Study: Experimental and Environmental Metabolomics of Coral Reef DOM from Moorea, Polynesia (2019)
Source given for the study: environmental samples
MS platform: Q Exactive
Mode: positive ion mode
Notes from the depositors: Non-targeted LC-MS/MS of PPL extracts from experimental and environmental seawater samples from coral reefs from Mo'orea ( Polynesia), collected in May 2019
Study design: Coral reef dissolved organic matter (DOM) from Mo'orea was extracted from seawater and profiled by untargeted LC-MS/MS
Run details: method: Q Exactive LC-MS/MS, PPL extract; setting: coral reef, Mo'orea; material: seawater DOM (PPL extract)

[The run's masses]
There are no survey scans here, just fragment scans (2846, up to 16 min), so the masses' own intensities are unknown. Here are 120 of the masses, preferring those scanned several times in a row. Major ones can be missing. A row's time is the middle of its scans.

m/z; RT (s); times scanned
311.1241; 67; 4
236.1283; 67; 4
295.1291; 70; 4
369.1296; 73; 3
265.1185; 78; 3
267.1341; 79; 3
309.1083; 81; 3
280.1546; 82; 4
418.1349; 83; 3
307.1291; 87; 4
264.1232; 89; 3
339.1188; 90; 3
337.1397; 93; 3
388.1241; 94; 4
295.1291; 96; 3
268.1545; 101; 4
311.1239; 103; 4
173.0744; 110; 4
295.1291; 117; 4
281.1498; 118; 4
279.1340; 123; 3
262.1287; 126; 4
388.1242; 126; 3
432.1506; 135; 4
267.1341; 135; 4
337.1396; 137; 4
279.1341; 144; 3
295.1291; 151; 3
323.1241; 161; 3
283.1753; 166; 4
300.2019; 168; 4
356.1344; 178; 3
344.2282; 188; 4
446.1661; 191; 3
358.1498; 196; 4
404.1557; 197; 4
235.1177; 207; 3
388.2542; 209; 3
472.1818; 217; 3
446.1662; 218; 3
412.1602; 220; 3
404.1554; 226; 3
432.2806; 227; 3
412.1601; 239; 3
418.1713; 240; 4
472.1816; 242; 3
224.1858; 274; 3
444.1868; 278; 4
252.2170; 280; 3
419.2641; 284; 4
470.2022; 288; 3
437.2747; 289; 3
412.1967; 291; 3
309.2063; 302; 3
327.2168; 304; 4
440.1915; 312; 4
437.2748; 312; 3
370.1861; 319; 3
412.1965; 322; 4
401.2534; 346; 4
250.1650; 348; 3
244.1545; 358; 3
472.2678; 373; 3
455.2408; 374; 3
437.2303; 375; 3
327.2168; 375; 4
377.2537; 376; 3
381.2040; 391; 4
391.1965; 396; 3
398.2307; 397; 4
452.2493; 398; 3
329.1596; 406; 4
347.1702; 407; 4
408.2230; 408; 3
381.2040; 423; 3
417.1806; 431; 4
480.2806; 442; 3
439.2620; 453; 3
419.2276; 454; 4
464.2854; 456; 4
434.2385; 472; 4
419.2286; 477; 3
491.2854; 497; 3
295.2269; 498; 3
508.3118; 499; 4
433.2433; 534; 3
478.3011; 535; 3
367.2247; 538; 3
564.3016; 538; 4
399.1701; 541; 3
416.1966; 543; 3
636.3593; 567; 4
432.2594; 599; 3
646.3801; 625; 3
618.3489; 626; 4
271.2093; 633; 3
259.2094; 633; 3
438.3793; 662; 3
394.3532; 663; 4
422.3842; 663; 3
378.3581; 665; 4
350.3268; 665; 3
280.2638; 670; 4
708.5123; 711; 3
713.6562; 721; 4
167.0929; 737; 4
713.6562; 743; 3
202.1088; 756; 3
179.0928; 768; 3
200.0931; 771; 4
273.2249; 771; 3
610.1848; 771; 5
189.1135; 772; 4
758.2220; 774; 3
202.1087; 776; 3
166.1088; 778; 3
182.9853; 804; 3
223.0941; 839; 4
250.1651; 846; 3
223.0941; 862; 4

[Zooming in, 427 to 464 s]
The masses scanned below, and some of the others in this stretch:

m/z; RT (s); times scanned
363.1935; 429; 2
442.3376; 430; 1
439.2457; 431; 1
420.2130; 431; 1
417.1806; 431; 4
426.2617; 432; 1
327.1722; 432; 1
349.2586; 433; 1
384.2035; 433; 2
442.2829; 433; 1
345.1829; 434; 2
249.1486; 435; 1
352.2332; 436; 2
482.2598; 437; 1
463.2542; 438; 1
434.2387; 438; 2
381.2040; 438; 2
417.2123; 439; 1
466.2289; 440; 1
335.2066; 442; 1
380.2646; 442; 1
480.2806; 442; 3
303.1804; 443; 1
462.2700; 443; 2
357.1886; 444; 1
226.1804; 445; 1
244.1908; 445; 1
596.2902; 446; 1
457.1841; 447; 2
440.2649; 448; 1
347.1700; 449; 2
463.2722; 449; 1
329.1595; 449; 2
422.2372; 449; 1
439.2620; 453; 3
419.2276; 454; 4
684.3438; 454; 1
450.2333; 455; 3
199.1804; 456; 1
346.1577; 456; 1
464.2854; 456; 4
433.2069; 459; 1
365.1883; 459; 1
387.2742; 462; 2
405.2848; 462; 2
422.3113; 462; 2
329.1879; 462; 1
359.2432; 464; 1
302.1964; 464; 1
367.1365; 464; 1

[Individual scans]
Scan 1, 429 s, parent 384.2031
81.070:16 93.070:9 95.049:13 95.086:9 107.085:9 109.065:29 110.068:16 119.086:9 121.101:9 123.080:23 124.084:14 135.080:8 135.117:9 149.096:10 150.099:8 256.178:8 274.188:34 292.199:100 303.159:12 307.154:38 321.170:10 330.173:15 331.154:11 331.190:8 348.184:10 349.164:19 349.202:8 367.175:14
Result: Ion C19H30NO7+, likely [M+NH4]+ of C19H26O7; structure open. A better scan would help confirm this. Confidence 0.73.
Assigned peaks:
- 367.175: C19H27O7+ loss of NH3
- 349.164: C19H25O6+ loss of H2O + NH3
- 331.154: C19H23O5+ loss of 2 H2O + NH3
- 321.170: C18H25O5+ loss of CH5NO2
- 307.154: C17H23O5+ loss of C2H7NO2
- 303.159: C18H23O4+
- 149.096: C10H13O+
- 135.117: C10H15+
- 135.080: C9H11O+
- 123.080: C8H11O+
- 121.101: C9H13+
- 119.086: C9H11+
- 109.065: C7H9O+
- 107.085: C8H11+
- 95.086: C7H11+
- 95.049: C6H7O+
- 93.070: C7H9+
- 81.070: C6H9+

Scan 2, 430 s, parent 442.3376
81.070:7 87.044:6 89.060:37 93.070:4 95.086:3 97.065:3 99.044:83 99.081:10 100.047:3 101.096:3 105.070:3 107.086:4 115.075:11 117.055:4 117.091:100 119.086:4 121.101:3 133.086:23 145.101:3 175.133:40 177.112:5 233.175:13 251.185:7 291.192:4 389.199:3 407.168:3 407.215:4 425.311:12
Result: [M+NH4]+ of C21H44O8; a weak lead is PPG (7), CC(O)COC(C)COC(C)COC(C)COC(C)COC(C)COC(C)CO or something close to it. Confidence 0.56.
Assigned peaks:
- 425.311: C21H45O8+ loss of NH3
- 251.185: C12H27O5+
- 233.175: C12H25O4+
- 177.112: C8H17O4+
- 175.133: C9H19O3+
- 133.086: C6H13O3+
- 117.091: C6H13O2+
- 115.075: C6H11O2+
- 107.086: C8H11+
- 99.081: C6H11O+
- 99.044: C5H7O2+
- 93.070: C7H9+
- 89.060: C4H9O2+
- 87.044: C4H7O2+
- 81.070: C6H9+

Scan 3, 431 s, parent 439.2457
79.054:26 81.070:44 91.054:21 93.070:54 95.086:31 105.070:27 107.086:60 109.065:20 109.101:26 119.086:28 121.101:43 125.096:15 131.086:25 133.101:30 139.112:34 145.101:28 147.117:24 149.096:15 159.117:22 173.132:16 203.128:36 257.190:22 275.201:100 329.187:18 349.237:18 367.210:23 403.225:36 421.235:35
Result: Neutral losses: H2O to 421.235, 2 H2O to 403.225. Candidate ion formulas, none certain: C20H40O8P+, score 0.62; C25H36NaO5+, score 0.16. The first would be C20H39O8P as [M+H]+. Assuming C20H40O8P+: assigned ions: 421.235 C20H38O7P+, 403.225 C20H36O6P+, 329.187 C17H30O4P+, 275.201 C18H27O2+, 257.190 C18H25O+, 203.128 C10H19O4+, 173.132 C13H17+, 159.117 C12H15+, 149.096 C10H13O+, 147.117 C11H15+, 145.101 C11H13+, 139.112 C9H15O+, 133.101 C10H13+, 131.086 C10H11+, 125.096 C8H13O+, 121.101 C9H13+, 119.086 C9H11+, 109.101 C8H13+, 109.065 C7H9O+, 107.086 C8H11+, 105.070 C8H9+, 95.086 C7H11+, 93.070 C7H9+, 91.054 C7H7+, 81.070 C6H9+, 79.054 C6H7+. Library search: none.

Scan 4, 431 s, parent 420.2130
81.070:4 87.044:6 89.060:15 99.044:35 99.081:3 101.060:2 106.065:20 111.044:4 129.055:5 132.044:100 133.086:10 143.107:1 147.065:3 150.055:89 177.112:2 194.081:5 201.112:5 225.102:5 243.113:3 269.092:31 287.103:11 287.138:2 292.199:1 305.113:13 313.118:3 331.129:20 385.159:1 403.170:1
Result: Candidate ion formulas, none certain: C21H30N3O6+, score 0.74. The first would be C21H29N3O6 as [M+H]+. Assuming C21H30N3O6+: peaks explained: 331.129 C17H19N2O5+, 305.113 C15H17N2O5+, 287.103 C15H15N2O4+, 225.102 C14H13N2O+, 201.112 C10H17O4+, 194.081 C10H12NO3+, 150.055 C8H8NO2+, 132.044 C8H6NO+, 111.044 C6H7O2+, 106.065 C7H8N+, 99.044 C5H7O2+, 87.044 C4H7O2+. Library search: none.

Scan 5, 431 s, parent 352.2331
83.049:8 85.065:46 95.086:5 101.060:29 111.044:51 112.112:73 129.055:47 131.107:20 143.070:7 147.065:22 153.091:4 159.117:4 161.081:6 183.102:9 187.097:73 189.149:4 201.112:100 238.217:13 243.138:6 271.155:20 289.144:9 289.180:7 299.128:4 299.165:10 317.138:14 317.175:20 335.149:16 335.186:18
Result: The ion is C16H34NO7+. Confidence 0.91.
Assigned peaks:
- 271.155: C14H23O5+
- 238.217: C15H28NO+
- 189.149: C10H21O3+
- 187.097: C9H15O4+
- 183.102: C10H15O3+
- 161.081: C7H13O4+
- 159.117: C12H15+
- 153.091: C9H13O2+
- 147.065: C6H11O4+
- 143.070: C7H11O3+
- 131.107: C7H15O2+
- 111.044: C6H7O2+
- 101.060: C5H9O2+
- 95.086: C7H11+
- 85.065: C5H9O+
- 83.049: C5H7O+

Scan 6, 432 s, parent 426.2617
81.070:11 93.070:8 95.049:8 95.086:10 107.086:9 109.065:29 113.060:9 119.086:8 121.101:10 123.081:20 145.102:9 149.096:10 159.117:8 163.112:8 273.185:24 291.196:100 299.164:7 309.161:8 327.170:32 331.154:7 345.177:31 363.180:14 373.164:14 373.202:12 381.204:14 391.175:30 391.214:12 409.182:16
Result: Neutral losses: C2H7N to 381.204. Fragments with one fitting formula: 163.112 C11H15O+, 159.117 C12H15+, 149.096 C10H13O+, 145.102 C11H13+, 123.081 C8H11O+, 121.101 C9H13+, 119.086 C9H11+, 113.060 C6H9O2+, 109.065 C7H9O+, 107.086 C8H11+, 95.086 C7H11+, 95.049 C6H7O+, 93.070 C7H9+, 81.070 C6H9+. Formula: undetermined. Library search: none.

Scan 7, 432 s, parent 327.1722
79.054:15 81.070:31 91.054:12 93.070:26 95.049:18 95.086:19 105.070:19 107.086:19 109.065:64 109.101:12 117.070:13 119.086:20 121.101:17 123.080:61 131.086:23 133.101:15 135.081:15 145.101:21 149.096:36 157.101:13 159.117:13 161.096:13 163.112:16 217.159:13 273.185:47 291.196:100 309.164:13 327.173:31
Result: Neutral losses: HCl to 291.196. Fragments with one fitting formula: 163.112 C11H15O+, 159.117 C12H15+, 157.101 C12H13+, 149.096 C10H13O+, 145.101 C11H13+, 135.081 C9H11O+, 133.101 C10H13+, 131.086 C10H11+, 123.080 C8H11O+, 121.101 C9H13+, 119.086 C9H11+, 117.070 C9H9+, 109.101 C8H13+, 109.065 C7H9O+, 107.086 C8H11+, 105.070 C8H9+, 95.086 C7H11+, 95.049 C6H7O+, 93.070 C7H9+, 91.054 C7H7+, 81.070 C6H9+, 79.054 C6H7+. Candidate ion formulas, none certain: C18H28ClO3+, score 0.19. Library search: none.

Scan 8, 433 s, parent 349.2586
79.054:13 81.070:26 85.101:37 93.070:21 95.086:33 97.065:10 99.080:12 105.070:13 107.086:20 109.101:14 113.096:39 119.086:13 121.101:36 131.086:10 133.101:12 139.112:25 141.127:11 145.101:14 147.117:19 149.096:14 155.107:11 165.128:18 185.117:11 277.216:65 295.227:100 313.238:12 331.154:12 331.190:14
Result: Ion C18H37O6+, likely [M+H]+ of C18H36O6; structure open. Confidence 0.96.
Possible structures for C18H36O6 [M+H]+ (probability):
- 9,10,12,13-Tetrahydroxyoctadecanoic acid, CCCCCC(O)C(O)CC(O)C(O)CCCCCCCC(=O)O 0.34
- Tetrasclerol E, CCCC(O)C(O)CCC(O)C(O)CCCCCCCCC(=O)O 0.06
- none of these 0.60
Assigned peaks:
- 313.238: C18H33O4+ loss of 2 H2O
- 295.227: C18H31O3+ loss of 3 H2O
- 277.216: C18H29O2+
- 185.117: C10H17O3+
- 165.128: C11H17O+
- 155.107: C9H15O2+
- 149.096: C10H13O+
- 147.117: C11H15+
- 145.101: C11H13+
- 141.127: C9H17O+
- 139.112: C9H15O+
- 133.101: C10H13+
- 131.086: C10H11+
- 121.101: C9H13+
- 119.086: C9H11+
- 113.096: C7H13O+
- 109.101: C8H13+
- 107.086: C8H11+
- 105.070: C8H9+
- 99.080: C6H11O+
- 97.065: C6H9O+
- 95.086: C7H11+
- 93.070: C7H9+
- 85.101: C6H13+
- 81.070: C6H9+
- 79.054: C6H7+

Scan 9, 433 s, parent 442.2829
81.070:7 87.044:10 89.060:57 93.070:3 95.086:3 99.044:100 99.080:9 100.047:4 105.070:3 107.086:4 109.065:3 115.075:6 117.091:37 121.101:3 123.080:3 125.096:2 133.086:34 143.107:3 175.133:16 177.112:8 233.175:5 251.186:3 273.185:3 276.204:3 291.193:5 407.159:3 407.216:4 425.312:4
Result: Fragments with one fitting formula: 133.086 C6H13O3+, 117.091 C6H13O2+, 115.075 C6H11O2+, 99.080 C6H11O+, 99.044 C5H7O2+, 89.060 C4H9O2+, 87.044 C4H7O2+, 81.070 C6H9+. Candidate ion formulas, none certain: C20H44NO7S+, score 0.11. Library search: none.

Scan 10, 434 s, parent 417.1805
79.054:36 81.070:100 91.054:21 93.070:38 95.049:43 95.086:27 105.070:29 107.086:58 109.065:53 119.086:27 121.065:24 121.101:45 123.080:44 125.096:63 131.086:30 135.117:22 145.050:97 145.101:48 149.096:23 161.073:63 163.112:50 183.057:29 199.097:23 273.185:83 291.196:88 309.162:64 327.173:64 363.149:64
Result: Neutral losses: 3 H2O to 363.149. Fragments with one fitting formula: 163.112 C11H15O+, 149.096 C10H13O+, 145.101 C11H13+, 145.050 C6H9O4+, 135.117 C10H15+, 131.086 C10H11+, 125.096 C8H13O+, 123.080 C8H11O+, 121.101 C9H13+, 121.065 C8H9O+, 119.086 C9H11+, 109.065 C7H9O+, 107.086 C8H11+, 105.070 C8H9+, 95.086 C7H11+, 95.049 C6H7O+, 93.070 C7H9+, 91.054 C7H7+, 81.070 C6H9+, 79.054 C6H7+. Candidate ion formulas, none certain: C21H31NaO5P+, score 0.09. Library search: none.

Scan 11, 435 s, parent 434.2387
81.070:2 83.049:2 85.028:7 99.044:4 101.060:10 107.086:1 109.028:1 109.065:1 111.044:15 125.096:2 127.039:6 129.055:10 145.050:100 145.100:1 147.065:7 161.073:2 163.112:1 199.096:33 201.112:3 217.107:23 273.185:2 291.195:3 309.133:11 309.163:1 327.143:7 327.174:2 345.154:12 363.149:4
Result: Ion C20H36NO9+, likely [M+NH4]+ of C20H32O9; structure open. Confidence 0.87.
Assigned peaks:
- 345.154: C16H25O8+ loss of C4H11NO
- 217.107: C10H17O5+
- 199.096: C10H15O4+
- 147.065: C6H11O4+
- 145.050: C6H9O4+
- 127.039: C6H7O3+
- 111.044: C6H7O2+
- 101.060: C5H9O2+
- 99.044: C5H7O2+
- 85.028: C4H5O2+

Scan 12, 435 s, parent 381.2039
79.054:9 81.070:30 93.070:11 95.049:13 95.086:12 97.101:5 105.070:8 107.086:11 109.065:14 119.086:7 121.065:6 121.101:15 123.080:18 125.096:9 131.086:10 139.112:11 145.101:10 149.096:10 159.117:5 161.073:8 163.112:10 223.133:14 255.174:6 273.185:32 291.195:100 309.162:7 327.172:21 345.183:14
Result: Neutral losses: 2 H2O to 345.183, 3 H2O to 327.172. Fragments with one fitting formula: 163.112 C11H15O+, 159.117 C12H15+, 149.096 C10H13O+, 145.101 C11H13+, 139.112 C9H15O+, 131.086 C10H11+, 125.096 C8H13O+, 123.080 C8H11O+, 121.101 C9H13+, 121.065 C8H9O+, 119.086 C9H11+, 109.065 C7H9O+, 107.086 C8H11+, 105.070 C8H9+, 97.101 C7H13+, 95.086 C7H11+, 95.049 C6H7O+, 93.070 C7H9+, 81.070 C6H9+, 79.054 C6H7+. Candidate ion formulas, none certain: C22H30NaO4+, score 0.14. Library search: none.

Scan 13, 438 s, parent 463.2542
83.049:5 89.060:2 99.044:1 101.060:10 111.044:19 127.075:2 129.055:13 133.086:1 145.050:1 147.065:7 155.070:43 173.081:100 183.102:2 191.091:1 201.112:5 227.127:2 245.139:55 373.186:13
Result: Ion C22H39O10+, likely [M+H]+ of C22H38O10; structure open. Confidence 0.85.
Assigned peaks:
- 373.186: C18H29O8+ loss of C4H10O2
- 245.139: C12H21O5+
- 201.112: C10H17O4+
- 173.081: C8H13O4+
- 155.070: C8H11O3+
- 147.065: C6H11O4+
- 111.044: C6H7O2+
- 101.060: C5H9O2+
- 83.049: C5H7O+

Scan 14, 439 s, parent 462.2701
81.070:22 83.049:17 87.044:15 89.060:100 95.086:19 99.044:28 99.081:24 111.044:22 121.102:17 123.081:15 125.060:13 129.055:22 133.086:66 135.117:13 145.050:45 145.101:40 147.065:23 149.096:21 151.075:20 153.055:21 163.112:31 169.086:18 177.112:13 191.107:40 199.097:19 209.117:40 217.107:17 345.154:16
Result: Ion C22H40NO9+, likely [M+NH4]+ of C22H36O9; structure open. Confidence 0.93.
Assigned peaks:
- 345.154: C16H25O8+
- 217.107: C10H17O5+
- 209.117: C12H17O3+
- 199.097: C10H15O4+
- 191.107: C12H15O2+
- 177.112: C8H17O4+
- 169.086: C9H13O3+
- 163.112: C11H15O+
- 153.055: C8H9O3+
- 151.075: C9H11O2+
- 149.096: C10H13O+
- 147.065: C6H11O4+
- 145.101: C11H13+
- 145.050: C6H9O4+
- 135.117: C10H15+
- 133.086: C6H13O3+
- 125.060: C7H9O2+
- 123.081: C8H11O+
- 121.102: C9H13+
- 111.044: C6H7O2+
- 99.081: C6H11O+
- 99.044: C5H7O2+
- 95.086: C7H11+
- 89.060: C4H9O2+
- 87.044: C4H7O2+
- 83.049: C5H7O+
- 81.070: C6H9+

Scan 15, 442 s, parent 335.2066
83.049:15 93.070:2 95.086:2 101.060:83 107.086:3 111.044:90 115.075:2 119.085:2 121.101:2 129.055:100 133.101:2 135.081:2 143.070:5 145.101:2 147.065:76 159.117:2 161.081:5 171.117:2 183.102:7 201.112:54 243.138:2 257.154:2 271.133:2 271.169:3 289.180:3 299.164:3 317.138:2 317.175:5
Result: Ion C16H31O7+, likely [M+H]+ of C16H30O7; structure open. Confidence 0.95.
Assigned peaks:
- 201.112: C10H17O4+
- 183.102: C10H15O3+
- 161.081: C7H13O4+
- 147.065: C6H11O4+
- 143.070: C7H11O3+
- 111.044: C6H7O2+
- 101.060: C5H9O2+
- 83.049: C5H7O+

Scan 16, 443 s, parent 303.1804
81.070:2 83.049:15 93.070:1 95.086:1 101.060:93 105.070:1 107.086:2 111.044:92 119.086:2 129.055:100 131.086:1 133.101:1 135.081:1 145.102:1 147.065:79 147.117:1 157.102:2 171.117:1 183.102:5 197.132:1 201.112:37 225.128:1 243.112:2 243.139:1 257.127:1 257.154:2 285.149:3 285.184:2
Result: Level 3: related to the [M+H]+ ion of dibutyladipate, CCCCOC(=O)CCCCC(=O)OCCCC, with +CO2 (+43.9898 Da). That gives C15H26O6 ([M+H]+). Reads as a carboxyl group added. The scaffold is a hypothesis.
Assigned peaks:
- 201.112: C10H17O4+
- 147.065: C6H11O4+
- 111.044: C6H7O2+
- 101.060: C5H9O2+
- 83.049: C5H7O+

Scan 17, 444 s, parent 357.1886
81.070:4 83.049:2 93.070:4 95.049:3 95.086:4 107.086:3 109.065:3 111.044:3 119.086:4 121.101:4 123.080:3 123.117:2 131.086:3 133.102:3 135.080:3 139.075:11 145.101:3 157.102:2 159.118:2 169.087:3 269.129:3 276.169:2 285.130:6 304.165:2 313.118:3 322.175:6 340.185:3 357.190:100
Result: Comes out with scan 15, and the two masses fit one molecule, C16H30O7, as [M+H]+ there and [M+Na]+ here. So this ion is probably C16H30NaO7+.
Assigned peaks:
- 357.190: C16H30NaO7+ precursor
- 169.087: C9H13O3+
- 159.118: C12H15+
- 157.102: C12H13+
- 145.101: C11H13+
- 139.075: C8H11O2+
- 135.080: C9H11O+
- 133.102: C10H13+
- 131.086: C10H11+
- 123.117: C9H15+
- 123.080: C8H11O+
- 121.101: C9H13+
- 119.086: C9H11+
- 111.044: C6H7O2+
- 109.065: C7H9O+
- 107.086: C8H11+
- 95.086: C7H11+
- 95.049: C6H7O+
- 93.070: C7H9+
- 83.049: C5H7O+
- 81.070: C6H9+

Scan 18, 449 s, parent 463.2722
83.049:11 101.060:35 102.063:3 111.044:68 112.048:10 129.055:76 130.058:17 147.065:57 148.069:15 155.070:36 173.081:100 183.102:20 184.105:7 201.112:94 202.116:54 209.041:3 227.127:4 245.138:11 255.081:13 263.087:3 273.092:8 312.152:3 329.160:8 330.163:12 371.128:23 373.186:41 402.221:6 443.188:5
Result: Tentative composition C22H40NO9+. What was isolated is the M+1 isotope of that ion. Confidence 0.59.

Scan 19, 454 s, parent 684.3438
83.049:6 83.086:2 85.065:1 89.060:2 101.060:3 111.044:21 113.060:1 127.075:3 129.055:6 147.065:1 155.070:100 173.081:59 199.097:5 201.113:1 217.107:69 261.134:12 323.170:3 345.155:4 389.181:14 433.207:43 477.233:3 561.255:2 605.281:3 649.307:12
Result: Ion C30H54NO16+, likely [M+NH4]+ of C30H50O16; structure open. Confidence 0.96. Class: Carboxylic acids and derivatives.
Assigned peaks:
- 649.307: C30H49O15+ loss of H2O + NH3
- 433.207: C20H33O10+
- 389.181: C18H29O9+
- 345.155: C16H25O8+
- 261.134: C12H21O6+
- 217.107: C10H17O5+
- 199.097: C10H15O4+
- 173.081: C8H13O4+
- 155.070: C8H11O3+
- 111.044: C6H7O2+
- 83.049: C5H7O+

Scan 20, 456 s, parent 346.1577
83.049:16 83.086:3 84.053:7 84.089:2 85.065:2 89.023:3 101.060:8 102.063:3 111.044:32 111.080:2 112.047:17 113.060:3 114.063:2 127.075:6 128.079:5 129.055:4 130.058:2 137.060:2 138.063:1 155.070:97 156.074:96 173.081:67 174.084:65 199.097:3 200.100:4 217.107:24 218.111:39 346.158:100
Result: Ion C16H25O8+, likely [M+H]+ of C16H24O8; structure open. What was isolated is the M+1 isotope of that ion. Confidence 0.83.

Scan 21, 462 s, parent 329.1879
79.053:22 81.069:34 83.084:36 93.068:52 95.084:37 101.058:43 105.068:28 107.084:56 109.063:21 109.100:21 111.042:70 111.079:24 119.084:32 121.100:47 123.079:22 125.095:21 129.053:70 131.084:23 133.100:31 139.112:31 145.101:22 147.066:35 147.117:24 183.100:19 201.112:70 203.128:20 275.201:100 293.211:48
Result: Neutral losses: HCl to 293.211. Fragments with one fitting formula: 147.117 C11H15+, 145.101 C11H13+, 139.112 C9H15O+. Formula: undetermined. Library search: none.

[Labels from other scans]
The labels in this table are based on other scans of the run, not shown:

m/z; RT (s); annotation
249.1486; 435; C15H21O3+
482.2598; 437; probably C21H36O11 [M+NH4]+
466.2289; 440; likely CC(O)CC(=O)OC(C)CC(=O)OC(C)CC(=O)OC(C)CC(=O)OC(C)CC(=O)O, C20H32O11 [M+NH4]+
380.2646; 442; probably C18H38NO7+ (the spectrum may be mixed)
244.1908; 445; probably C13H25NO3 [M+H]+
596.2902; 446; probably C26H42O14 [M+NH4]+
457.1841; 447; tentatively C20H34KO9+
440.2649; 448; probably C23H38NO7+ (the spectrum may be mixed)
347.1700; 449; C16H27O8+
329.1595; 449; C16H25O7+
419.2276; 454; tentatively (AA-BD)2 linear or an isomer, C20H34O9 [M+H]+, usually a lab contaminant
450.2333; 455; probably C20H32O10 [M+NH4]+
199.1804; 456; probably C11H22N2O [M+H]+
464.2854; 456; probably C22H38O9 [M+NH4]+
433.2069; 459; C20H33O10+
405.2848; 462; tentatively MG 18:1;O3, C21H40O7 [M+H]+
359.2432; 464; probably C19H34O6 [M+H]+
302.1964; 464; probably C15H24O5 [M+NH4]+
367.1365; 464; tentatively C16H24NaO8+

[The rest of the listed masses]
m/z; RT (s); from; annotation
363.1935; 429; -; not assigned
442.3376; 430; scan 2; tentatively PPG (7) or an isomer, C21H44O8 [M+NH4]+, usually a lab contaminant
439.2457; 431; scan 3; not assigned
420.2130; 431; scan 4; not assigned
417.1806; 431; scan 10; not assigned
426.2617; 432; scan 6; not assigned
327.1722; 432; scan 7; not assigned
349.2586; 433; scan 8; probably C18H36O6 [M+H]+
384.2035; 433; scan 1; probably C19H26O7 [M+NH4]+
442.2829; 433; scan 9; not assigned
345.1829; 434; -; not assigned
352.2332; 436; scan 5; C16H34NO7+
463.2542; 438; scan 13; probably C22H38O10 [M+H]+
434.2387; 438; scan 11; probably C20H32O9 [M+NH4]+
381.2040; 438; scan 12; not assigned
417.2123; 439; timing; probably [M+H]+ of the molecule that gives 434.2387 (C20H32O9)
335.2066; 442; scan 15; probably C16H30O7 [M+H]+
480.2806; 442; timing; probably [M+NH4]+ of the molecule that gives 463.2542 (C22H38O10)
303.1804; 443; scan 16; probably C15H26O6 [M+H]+
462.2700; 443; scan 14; probably C22H36O9 [M+NH4]+
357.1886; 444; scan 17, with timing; probably [M+Na]+ of the molecule that gives 335.2066 (C16H30O7)
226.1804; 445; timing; probably [M+H-H2O]+ of the molecule that gives 244.1908 (C13H25NO3)
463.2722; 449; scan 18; perhaps an isotope peak of C22H40NO9+
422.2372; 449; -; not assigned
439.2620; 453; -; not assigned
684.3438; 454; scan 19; probably C30H50O16 [M+NH4]+
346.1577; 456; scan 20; perhaps an isotope peak of C16H25O8+
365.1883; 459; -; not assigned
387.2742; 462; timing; probably [M+H-H2O]+ of the molecule that gives 405.2848 (tentatively MG 18:1;O3)
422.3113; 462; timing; probably [M+NH4]+ of the molecule that gives 405.2848 (tentatively MG 18:1;O3)
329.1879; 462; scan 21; not assigned

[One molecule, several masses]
- At 438 s, 2 masses probably come from one molecule, C22H38O10: 463.2542 [M+H]+ and 480.2806 [M+NH4]+.
- At 438 s, 2 masses probably come from one molecule, C20H32O9: 434.2387 [M+NH4]+ and 417.2123 [M+H]+.
- At 442 s, 2 masses probably come from one molecule, C16H30O7: 335.2066 [M+H]+ and 357.1886 [M+Na]+.
- At 445 s, 2 masses probably come from one molecule, C13H25NO3: 244.1908 [M+H]+ and 226.1804 [M+H-H2O]+.
- At 462 s, 3 masses probably come from one molecule, tentatively MG 18:1;O3 (C21H40O7): 405.2848 [M+H]+, 422.3113 [M+NH4]+ and 387.2742 [M+H-H2O]+.